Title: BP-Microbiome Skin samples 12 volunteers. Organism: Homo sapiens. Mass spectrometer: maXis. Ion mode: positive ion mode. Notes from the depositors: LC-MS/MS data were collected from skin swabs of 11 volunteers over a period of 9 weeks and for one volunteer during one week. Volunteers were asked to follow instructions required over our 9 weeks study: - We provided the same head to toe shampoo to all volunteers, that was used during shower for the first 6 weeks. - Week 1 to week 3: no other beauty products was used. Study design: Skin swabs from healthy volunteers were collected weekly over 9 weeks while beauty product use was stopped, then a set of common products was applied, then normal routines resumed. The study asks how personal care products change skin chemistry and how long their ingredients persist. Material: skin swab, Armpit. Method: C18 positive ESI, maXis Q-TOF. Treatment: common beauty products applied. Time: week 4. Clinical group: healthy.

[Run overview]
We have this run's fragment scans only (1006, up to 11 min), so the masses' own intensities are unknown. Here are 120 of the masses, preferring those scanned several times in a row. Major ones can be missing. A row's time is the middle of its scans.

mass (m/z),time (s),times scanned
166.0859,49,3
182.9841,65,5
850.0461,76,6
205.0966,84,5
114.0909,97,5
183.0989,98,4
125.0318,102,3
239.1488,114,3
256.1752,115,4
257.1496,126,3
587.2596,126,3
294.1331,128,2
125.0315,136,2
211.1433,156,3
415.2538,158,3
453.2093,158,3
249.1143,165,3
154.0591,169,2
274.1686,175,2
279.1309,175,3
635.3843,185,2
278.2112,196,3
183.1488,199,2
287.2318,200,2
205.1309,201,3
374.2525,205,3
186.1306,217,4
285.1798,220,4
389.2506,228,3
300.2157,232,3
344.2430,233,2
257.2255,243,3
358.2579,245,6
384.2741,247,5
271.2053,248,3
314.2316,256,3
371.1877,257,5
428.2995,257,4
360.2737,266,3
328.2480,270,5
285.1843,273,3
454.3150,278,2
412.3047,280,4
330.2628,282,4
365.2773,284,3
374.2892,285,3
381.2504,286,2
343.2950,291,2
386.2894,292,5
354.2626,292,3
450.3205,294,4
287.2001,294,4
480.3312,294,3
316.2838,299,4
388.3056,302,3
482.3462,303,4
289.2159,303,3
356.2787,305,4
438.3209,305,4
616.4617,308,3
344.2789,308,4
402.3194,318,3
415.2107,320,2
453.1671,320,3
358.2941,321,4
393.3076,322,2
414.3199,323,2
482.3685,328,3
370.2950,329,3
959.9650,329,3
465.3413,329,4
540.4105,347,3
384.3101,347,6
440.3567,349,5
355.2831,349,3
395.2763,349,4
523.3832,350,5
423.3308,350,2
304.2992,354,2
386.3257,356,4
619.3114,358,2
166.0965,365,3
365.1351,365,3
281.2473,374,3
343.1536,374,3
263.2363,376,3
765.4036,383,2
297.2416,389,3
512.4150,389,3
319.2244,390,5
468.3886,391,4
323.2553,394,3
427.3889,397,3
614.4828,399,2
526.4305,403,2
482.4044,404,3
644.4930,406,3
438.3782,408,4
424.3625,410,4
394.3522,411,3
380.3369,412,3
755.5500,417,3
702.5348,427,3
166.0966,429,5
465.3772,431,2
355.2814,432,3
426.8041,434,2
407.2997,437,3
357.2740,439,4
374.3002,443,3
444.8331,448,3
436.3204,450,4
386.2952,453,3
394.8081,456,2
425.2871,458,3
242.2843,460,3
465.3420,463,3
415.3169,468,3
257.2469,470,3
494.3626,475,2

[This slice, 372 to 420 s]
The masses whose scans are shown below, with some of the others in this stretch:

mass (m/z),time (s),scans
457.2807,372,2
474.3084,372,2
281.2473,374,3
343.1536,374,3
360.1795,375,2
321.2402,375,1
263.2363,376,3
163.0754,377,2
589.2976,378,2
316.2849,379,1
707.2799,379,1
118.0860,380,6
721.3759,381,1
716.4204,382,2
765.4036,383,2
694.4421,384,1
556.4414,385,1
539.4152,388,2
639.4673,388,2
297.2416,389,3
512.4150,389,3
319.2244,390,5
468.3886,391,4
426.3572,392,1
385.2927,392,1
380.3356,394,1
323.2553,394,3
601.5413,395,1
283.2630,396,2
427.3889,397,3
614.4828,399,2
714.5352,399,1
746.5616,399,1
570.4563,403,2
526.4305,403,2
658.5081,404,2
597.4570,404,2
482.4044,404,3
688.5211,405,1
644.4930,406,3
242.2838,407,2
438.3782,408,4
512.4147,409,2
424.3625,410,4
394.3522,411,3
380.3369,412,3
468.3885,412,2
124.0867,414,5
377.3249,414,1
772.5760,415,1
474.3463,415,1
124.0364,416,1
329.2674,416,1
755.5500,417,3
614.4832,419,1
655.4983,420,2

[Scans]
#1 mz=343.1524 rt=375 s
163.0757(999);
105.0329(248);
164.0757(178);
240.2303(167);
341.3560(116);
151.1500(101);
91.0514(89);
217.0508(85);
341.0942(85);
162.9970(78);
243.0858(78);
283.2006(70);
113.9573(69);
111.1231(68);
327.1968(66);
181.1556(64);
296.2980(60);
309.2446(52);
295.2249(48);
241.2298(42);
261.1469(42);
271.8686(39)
Likely Di(propylene glycol) dibenzoate, CC(COCC(C)OC(=O)c1ccccc1)OC(=O)c1ccccc1 (C20H22O5, [M+H]+). Estimated probability 0.77.
Ranked candidates for C20H22O5 [M+H]+: 0.77 Di(propylene glycol) dibenzoate, CC(COCC(C)OC(=O)c1ccccc1)OC(=O)c1ccccc1; 0.23 something else
Peak assignments: m/z 105.0329 C7H5O+ benzoyl; m/z 163.0757 C10H11O2+ from *CC(C)OC(=O)c1ccccc1; m/z 217.0508 C12H9O4+; m/z 261.1469 C16H21O3+ (loss of C4H2O2)

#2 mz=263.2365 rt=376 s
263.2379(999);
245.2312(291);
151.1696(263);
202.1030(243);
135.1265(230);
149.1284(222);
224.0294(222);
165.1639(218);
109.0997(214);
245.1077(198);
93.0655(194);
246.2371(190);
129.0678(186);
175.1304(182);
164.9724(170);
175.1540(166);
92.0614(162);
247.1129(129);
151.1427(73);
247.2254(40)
Composition C18H31O+; not identified further. A better scan would help confirm this. Much of the strong signal is not assigned to this ion.

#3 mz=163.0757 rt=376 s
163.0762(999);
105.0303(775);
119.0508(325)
Composition C10H11O2+; not identified further. A better scan would help confirm this.

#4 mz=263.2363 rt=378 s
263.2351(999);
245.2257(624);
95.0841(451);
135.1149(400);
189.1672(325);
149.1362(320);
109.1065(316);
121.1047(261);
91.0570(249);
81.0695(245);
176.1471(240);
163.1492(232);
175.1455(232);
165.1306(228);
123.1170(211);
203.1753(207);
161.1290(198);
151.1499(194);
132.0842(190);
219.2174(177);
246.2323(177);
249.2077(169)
Composition C18H31O+; not identified further. Much of the strong signal is not assigned to this ion.

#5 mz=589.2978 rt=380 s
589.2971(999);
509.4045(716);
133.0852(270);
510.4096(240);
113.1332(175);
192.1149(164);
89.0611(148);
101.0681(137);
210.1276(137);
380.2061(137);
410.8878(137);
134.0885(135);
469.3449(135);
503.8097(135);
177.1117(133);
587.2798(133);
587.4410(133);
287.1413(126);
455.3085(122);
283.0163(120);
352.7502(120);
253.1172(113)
Small ions: 113.1332 C8H17+, 89.0611 C4H9O2+. Often a marker: 89.0611 (polyethylene glycol unit); isomers are possible.

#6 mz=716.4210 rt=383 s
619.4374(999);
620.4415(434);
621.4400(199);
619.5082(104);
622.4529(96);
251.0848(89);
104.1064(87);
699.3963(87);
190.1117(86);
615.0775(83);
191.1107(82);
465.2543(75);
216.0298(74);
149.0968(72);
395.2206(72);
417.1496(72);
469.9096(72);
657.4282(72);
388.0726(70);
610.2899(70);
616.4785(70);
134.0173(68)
Small ions: 104.1064 C5H14NO+. Candidate ion formulas, none certain: C40H64NO6P2+ 0.08.

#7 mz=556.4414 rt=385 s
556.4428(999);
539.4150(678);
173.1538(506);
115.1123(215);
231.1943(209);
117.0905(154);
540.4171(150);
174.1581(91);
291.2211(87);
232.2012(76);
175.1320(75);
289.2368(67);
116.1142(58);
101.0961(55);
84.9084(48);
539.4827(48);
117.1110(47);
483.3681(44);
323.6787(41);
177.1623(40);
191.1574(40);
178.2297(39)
Ion C28H62NO9+, likely [M+NH4]+ of C28H58O9; structure open. Estimated probability 0.93. Likely class: Organooxygen compounds.
Ranked candidates for C28H58O9 [M+NH4]+: 0.40 CCCCOCC(C)OCC(C)OCC(C)OCC(C)OCC(C)OCC(C)OCC(C)OCC(C)O; 0.11 CCCCOC(C)COC(C)COC(C)COC(C)COC(C)COC(C)COC(C)COC(C)CO; 0.49 something else
Peak assignments: m/z 101.0961 C6H13O+; m/z 115.1123 C7H15O+; m/z 117.0905 C6H13O2+; m/z 173.1538 C10H21O2+; m/z 175.1320 C9H19O3+; m/z 177.1623 C13H21+; m/z 231.1943 C13H27O3+; m/z 289.2368 C16H33O4+; m/z 539.4150 C28H59O9+ (loss of NH3); m/z 556.4428 precursor

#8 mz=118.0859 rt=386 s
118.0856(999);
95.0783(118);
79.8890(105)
Composition C5H12NO2+; not identified further. A better scan would help confirm this.

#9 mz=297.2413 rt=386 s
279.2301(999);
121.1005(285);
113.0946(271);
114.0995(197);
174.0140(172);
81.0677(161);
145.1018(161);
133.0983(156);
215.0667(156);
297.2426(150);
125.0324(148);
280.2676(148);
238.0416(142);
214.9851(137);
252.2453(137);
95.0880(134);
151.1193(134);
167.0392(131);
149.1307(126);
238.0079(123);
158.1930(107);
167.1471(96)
Tentatively the lipid FA 18:2;O (C18H32O3, [M+H]+).

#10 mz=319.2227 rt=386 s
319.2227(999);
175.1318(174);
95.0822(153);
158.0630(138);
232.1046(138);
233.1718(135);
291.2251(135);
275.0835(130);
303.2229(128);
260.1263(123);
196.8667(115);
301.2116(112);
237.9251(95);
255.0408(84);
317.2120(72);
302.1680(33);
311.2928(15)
Appears at about the same time as scan 9, and the two masses fit one molecule, C18H32O3, as [M+H]+ there and [M+Na]+ here. So this ion is probably C18H32NaO3+.

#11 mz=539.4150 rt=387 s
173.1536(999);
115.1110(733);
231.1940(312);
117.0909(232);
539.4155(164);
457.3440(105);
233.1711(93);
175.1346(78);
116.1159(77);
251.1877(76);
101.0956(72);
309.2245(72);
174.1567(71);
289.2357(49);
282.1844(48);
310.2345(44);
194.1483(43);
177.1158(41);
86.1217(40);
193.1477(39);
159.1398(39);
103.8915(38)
Appears at about the same time as scan 7, and together they fit one molecule, C28H58O9, as [M+NH4]+ there and [M+H]+ here. So this ion is probably C28H59O9+.
Ranked candidates for C28H58O9 [M+H]+: 0.17 CCCCOC(C)COC(C)COC(C)COC(C)COC(C)COC(C)COC(C)COC(C)CO; 0.15 CCCCOCC(C)OCC(C)OCC(C)OCC(C)OCC(C)OCC(C)OCC(C)OCC(C)O; 0.68 something else
Peak assignments: m/z 101.0956 C6H13O+; m/z 115.1110 C7H15O+; m/z 117.0909 C6H13O2+; m/z 173.1536 C10H21O2+; m/z 231.1940 C13H27O3+; m/z 289.2357 C16H33O4+; m/z 309.2245 C15H33O6+; m/z 539.4155 precursor

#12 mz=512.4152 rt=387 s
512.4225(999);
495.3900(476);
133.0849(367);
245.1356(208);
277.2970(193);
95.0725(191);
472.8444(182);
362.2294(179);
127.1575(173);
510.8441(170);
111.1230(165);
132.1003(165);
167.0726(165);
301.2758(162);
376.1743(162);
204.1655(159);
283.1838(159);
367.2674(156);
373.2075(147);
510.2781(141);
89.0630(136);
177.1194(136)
Neutral losses: NH3 to 495.3900.

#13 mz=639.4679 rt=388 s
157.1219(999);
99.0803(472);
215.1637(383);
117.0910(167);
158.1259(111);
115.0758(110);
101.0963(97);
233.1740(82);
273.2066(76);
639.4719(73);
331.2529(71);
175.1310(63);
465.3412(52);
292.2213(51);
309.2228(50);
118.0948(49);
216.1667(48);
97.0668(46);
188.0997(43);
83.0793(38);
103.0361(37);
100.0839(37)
Ion C33H67O11+, likely [M+H]+ of C33H66O11; structure open. Estimated probability 0.73.
Peak assignments: m/z 99.0803 C6H11O+; m/z 101.0963 C6H13O+; m/z 115.0758 C6H11O2+; m/z 117.0910 C6H13O2+; m/z 157.1219 C9H17O2+; m/z 215.1637 C12H23O3+; m/z 233.1740 C12H25O4+; m/z 273.2066 C15H29O4+; m/z 309.2228 C22H29O+; m/z 465.3412 C24H49O8+; m/z 639.4719 precursor

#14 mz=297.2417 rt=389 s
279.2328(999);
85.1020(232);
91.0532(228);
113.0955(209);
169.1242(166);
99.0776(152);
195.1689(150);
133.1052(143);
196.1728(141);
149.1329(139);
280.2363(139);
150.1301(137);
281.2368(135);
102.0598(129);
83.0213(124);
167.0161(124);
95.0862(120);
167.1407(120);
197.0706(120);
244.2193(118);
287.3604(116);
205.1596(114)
Ion formula probably C18H33O3+.

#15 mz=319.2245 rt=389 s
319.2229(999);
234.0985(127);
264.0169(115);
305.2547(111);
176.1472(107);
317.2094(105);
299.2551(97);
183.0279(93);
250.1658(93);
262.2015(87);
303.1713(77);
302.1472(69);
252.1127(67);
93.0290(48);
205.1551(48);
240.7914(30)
Elutes with scan 9, and the two masses fit one molecule, C18H32O3, as [M+H]+ there and [M+Na]+ here. The ion is then C18H32NaO3+.

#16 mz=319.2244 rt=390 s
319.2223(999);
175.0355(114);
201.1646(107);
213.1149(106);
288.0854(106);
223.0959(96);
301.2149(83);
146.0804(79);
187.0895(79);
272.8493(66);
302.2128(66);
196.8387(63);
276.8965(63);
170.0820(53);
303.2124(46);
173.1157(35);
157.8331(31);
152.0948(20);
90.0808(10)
Comes out with scan 9, and the two masses fit one molecule, C18H32O3, as [M+H]+ there and [M+Na]+ here. So this ion is probably C18H32NaO3+.

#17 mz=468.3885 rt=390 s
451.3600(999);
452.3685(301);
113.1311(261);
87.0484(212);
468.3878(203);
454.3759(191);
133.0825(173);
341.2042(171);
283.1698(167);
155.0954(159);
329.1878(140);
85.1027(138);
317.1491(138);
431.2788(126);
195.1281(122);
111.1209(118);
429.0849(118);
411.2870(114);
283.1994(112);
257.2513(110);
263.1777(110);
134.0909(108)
Ion formula probably C24H54NO7+. A better scan would help confirm this.

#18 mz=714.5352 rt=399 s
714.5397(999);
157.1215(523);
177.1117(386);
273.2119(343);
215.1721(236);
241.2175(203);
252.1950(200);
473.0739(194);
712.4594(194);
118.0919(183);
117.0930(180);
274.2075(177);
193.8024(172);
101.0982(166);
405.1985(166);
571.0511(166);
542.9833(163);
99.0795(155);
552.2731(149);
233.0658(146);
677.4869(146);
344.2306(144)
Unknown.

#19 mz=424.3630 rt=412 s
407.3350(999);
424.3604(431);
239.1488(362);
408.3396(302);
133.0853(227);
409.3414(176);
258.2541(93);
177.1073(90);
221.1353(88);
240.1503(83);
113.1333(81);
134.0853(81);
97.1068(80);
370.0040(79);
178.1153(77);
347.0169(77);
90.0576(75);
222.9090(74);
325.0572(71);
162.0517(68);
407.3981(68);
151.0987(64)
Tentatively Laureth-5, CCCCCCCCCCCCOCCOCCOCCOCCOCCO or a related isomer (C22H46O6, [M+NH4]+). A better scan would help confirm this. Estimated probability 0.51.
Peak assignments: m/z 113.1333 C8H17+; m/z 239.1488 C10H23O6+; m/z 407.3350 C22H47O6+ (loss of NH3); m/z 424.3604 precursor

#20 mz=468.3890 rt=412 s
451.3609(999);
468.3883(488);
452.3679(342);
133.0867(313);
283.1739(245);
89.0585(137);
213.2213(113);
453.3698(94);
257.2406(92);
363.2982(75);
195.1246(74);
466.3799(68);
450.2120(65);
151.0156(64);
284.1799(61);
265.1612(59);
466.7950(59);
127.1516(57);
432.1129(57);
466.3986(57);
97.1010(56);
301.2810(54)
Ion C24H54NO7+, likely [M+NH4]+ of C24H50O7; structure open. A better scan would help confirm this. Estimated probability 0.70.
Ranked candidates for C24H50O7 [M+NH4]+: 0.24 Hexaethylene glycol monododecyl ether, CCCCCCCCCCCCOCCOCCOCCOCCOCCOCCO; 0.03 CC(C)CC(C)CC(OCCOCCOCCOCCOCCOCCO)C(C)(C)C; 0.73 something else
Peak assignments: m/z 97.1010 C7H13+; m/z 213.2213 C14H29O+; m/z 283.1739 C12H27O7+; m/z 451.3609 C24H51O7+ (loss of NH3); m/z 468.3883 precursor

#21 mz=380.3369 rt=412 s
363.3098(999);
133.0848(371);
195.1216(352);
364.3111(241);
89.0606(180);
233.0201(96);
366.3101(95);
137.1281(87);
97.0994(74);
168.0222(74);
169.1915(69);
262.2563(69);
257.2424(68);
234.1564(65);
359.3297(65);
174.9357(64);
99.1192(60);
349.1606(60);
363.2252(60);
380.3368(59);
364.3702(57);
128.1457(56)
Likely 3,6,9,12-Tetraoxatetracosan-1-ol, CCCCCCCCCCCCOCCOCCOCCOCCO or a close isomer (C20H42O5, [M+NH4]+). Estimated probability 0.79. Likely class: Organooxygen compounds.
Peak assignments: m/z 195.1216 C8H19O5+; m/z 363.3098 C20H43O5+ (loss of NH3)

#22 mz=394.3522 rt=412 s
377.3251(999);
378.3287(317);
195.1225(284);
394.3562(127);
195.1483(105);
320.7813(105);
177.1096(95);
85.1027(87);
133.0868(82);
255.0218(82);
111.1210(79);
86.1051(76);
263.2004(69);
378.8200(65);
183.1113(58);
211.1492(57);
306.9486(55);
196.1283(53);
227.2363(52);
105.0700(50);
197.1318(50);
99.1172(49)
Ion C21H48NO5+, likely [M+NH4]+ of C21H44O5; structure open. A better scan would help confirm this. Estimated probability 0.72.
Peak assignments: m/z 99.1172 C7H15+; m/z 105.0700 C8H9+; m/z 195.1225 C8H19O5+; m/z 377.3251 C21H45O5+ (loss of NH3); m/z 394.3562 precursor

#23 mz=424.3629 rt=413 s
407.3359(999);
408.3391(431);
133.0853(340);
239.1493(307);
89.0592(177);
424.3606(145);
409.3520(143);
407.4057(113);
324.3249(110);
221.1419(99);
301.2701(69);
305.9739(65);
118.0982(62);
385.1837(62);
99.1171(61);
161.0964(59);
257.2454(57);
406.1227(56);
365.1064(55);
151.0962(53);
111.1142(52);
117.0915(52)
Likely Laureth-5, CCCCCCCCCCCCOCCOCCOCCOCCOCCO or a close isomer (C22H46O6, [M+NH4]+). Estimated probability 0.75. Likely class: Organooxygen compounds.
Peak assignments: m/z 99.1171 C7H15+; m/z 117.0915 C6H13O2+; m/z 151.0962 C6H15O4+; m/z 161.0964 C11H13O+; m/z 239.1493 C10H23O6+; m/z 324.3249 C21H42NO+; m/z 407.3359 C22H47O6+ (loss of NH3); m/z 424.3606 precursor

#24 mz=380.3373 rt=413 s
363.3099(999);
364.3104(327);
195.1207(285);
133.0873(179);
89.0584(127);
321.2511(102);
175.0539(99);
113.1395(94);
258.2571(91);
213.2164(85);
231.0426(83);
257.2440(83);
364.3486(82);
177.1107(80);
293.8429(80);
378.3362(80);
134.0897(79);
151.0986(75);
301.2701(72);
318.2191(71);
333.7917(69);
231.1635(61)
Tentatively 3,6,9,12-Tetraoxatetracosan-1-ol, CCCCCCCCCCCCOCCOCCOCCOCCO or a related isomer (C20H42O5, [M+NH4]+). Estimated probability 0.60.
Peak assignments: m/z 195.1207 C8H19O5+; m/z 363.3099 C20H43O5+ (loss of NH3)

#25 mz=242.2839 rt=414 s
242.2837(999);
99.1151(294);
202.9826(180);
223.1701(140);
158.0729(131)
Ion formula probably C16H36N+. A better scan would help confirm this.

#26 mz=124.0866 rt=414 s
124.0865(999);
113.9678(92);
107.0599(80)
Composition C6H10N3+; not identified further. A better scan would help confirm this.

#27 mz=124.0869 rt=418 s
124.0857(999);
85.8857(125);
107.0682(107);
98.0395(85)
Composition C6H10N3+; not identified further. A better scan would help confirm this.

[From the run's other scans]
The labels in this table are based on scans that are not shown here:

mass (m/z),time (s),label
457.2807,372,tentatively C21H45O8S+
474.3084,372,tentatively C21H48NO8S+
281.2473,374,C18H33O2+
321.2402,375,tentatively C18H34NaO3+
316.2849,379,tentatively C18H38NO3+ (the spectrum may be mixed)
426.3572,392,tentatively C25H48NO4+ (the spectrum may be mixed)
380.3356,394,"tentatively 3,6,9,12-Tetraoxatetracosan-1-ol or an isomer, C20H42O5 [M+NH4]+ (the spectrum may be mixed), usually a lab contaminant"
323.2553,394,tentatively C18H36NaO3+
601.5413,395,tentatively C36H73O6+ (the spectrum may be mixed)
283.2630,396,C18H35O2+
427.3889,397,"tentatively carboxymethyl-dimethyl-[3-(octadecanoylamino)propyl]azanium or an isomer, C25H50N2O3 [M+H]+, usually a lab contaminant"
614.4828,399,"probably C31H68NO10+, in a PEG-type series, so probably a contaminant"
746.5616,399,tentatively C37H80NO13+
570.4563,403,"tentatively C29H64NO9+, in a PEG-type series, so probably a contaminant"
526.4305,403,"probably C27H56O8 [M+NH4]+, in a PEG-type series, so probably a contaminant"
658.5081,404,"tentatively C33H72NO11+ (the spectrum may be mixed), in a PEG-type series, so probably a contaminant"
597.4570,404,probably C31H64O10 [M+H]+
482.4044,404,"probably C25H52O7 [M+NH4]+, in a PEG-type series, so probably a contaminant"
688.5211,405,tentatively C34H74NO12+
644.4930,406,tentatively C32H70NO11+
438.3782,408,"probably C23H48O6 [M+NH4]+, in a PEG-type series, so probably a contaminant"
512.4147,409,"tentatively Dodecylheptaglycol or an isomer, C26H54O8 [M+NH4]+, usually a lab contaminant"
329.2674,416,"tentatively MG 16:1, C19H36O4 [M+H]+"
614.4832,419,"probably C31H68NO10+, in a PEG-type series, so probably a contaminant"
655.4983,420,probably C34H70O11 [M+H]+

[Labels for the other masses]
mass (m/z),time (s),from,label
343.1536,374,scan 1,"likely Di(propylene glycol) dibenzoate, C20H22O5 [M+H]+, usually a lab contaminant"
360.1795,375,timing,"probably [M+NH4]+ of the molecule that gives 343.1536 (likely Di(propylene glycol) dibenzoate), usually a lab contaminant"
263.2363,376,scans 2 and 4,probably C18H31O+ (the spectrum may be mixed)
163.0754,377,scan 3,probably C10H11O2+
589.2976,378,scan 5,unknown
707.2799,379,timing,"probably [2M+Na]+ of the molecule that gives 343.1536 (likely Di(propylene glycol) dibenzoate), usually a lab contaminant"
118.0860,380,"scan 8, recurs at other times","probably C5H12NO2+ (perhaps background, or a peak's tail)"
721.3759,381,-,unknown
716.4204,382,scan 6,unknown
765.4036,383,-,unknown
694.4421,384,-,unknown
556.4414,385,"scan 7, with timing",probably [M+NH4]+ of the molecule that gives 539.4152 (C28H58O9)
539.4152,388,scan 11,probably C28H58O9 [M+H]+
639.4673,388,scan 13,probably C33H66O11 [M+H]+
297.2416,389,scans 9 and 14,"tentatively FA 18:2;O, C18H32O3 [M+H]+"
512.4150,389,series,"likely an ethoxylated polymer, one of a series 44.026 Da apart in neutral mass"
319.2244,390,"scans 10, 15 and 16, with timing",probably [M+Na]+ of the molecule that gives 297.2416 (tentatively FA 18:2;O)
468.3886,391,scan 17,"tentatively C24H54NO7+, in a PEG-type series, so probably a contaminant"
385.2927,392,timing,"probably [M+Na]+ of the molecule that gives 380.3356 (tentatively 3,6,9,12-Tetraoxatetracosan-1-ol or an isomer), usually a lab contaminant"
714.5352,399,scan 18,unknown
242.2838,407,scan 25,tentatively C16H36N+
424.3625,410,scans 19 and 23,"likely Laureth-5 or an isomer, C22H46O6 [M+NH4]+, usually a lab contaminant"
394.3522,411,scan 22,"probably C21H44O5 [M+NH4]+, in a PEG-type series, so probably a contaminant"
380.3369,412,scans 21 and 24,"likely 3,6,9,12-Tetraoxatetracosan-1-ol or an isomer, C20H42O5 [M+NH4]+, usually a lab contaminant"
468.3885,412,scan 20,"probably C24H50O7 [M+NH4]+, in a PEG-type series, so probably a contaminant"
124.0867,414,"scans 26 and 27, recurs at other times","probably C6H10N3+ (perhaps background, or a peak's tail)"
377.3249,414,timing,"probably [M+H]+ of the molecule that gives 394.3522 (C21H44O5), in a PEG-type series, so probably a contaminant"
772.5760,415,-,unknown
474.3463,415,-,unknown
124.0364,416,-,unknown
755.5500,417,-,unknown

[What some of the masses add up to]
- At 374 s, 3 masses probably come from one molecule, likely Di(propylene glycol) dibenzoate (C20H22O5), usually a lab contaminant: 343.1536 [M+H]+, 360.1795 [M+NH4]+ and 707.2799 [2M+Na]+.
- At 388 s, 2 masses probably come from one molecule, C28H58O9: 539.4152 [M+H]+ and 556.4414 [M+NH4]+.
- At 389 s, 2 masses probably come from one molecule, tentatively FA 18:2;O (C18H32O3): 297.2416 [M+H]+ and 319.2244 [M+Na]+.
- At 394 s, 2 masses probably come from one molecule, tentatively 3,6,9,12-Tetraoxatetracosan-1-ol or an isomer (C20H42O5), usually a lab contaminant: 380.3356 [M+NH4]+ and 385.2927 [M+Na]+.
- At 411 s, 2 masses probably come from one molecule, C21H44O5, in a PEG-type series, so probably a contaminant: 394.3522 [M+NH4]+ and 377.3249 [M+H]+.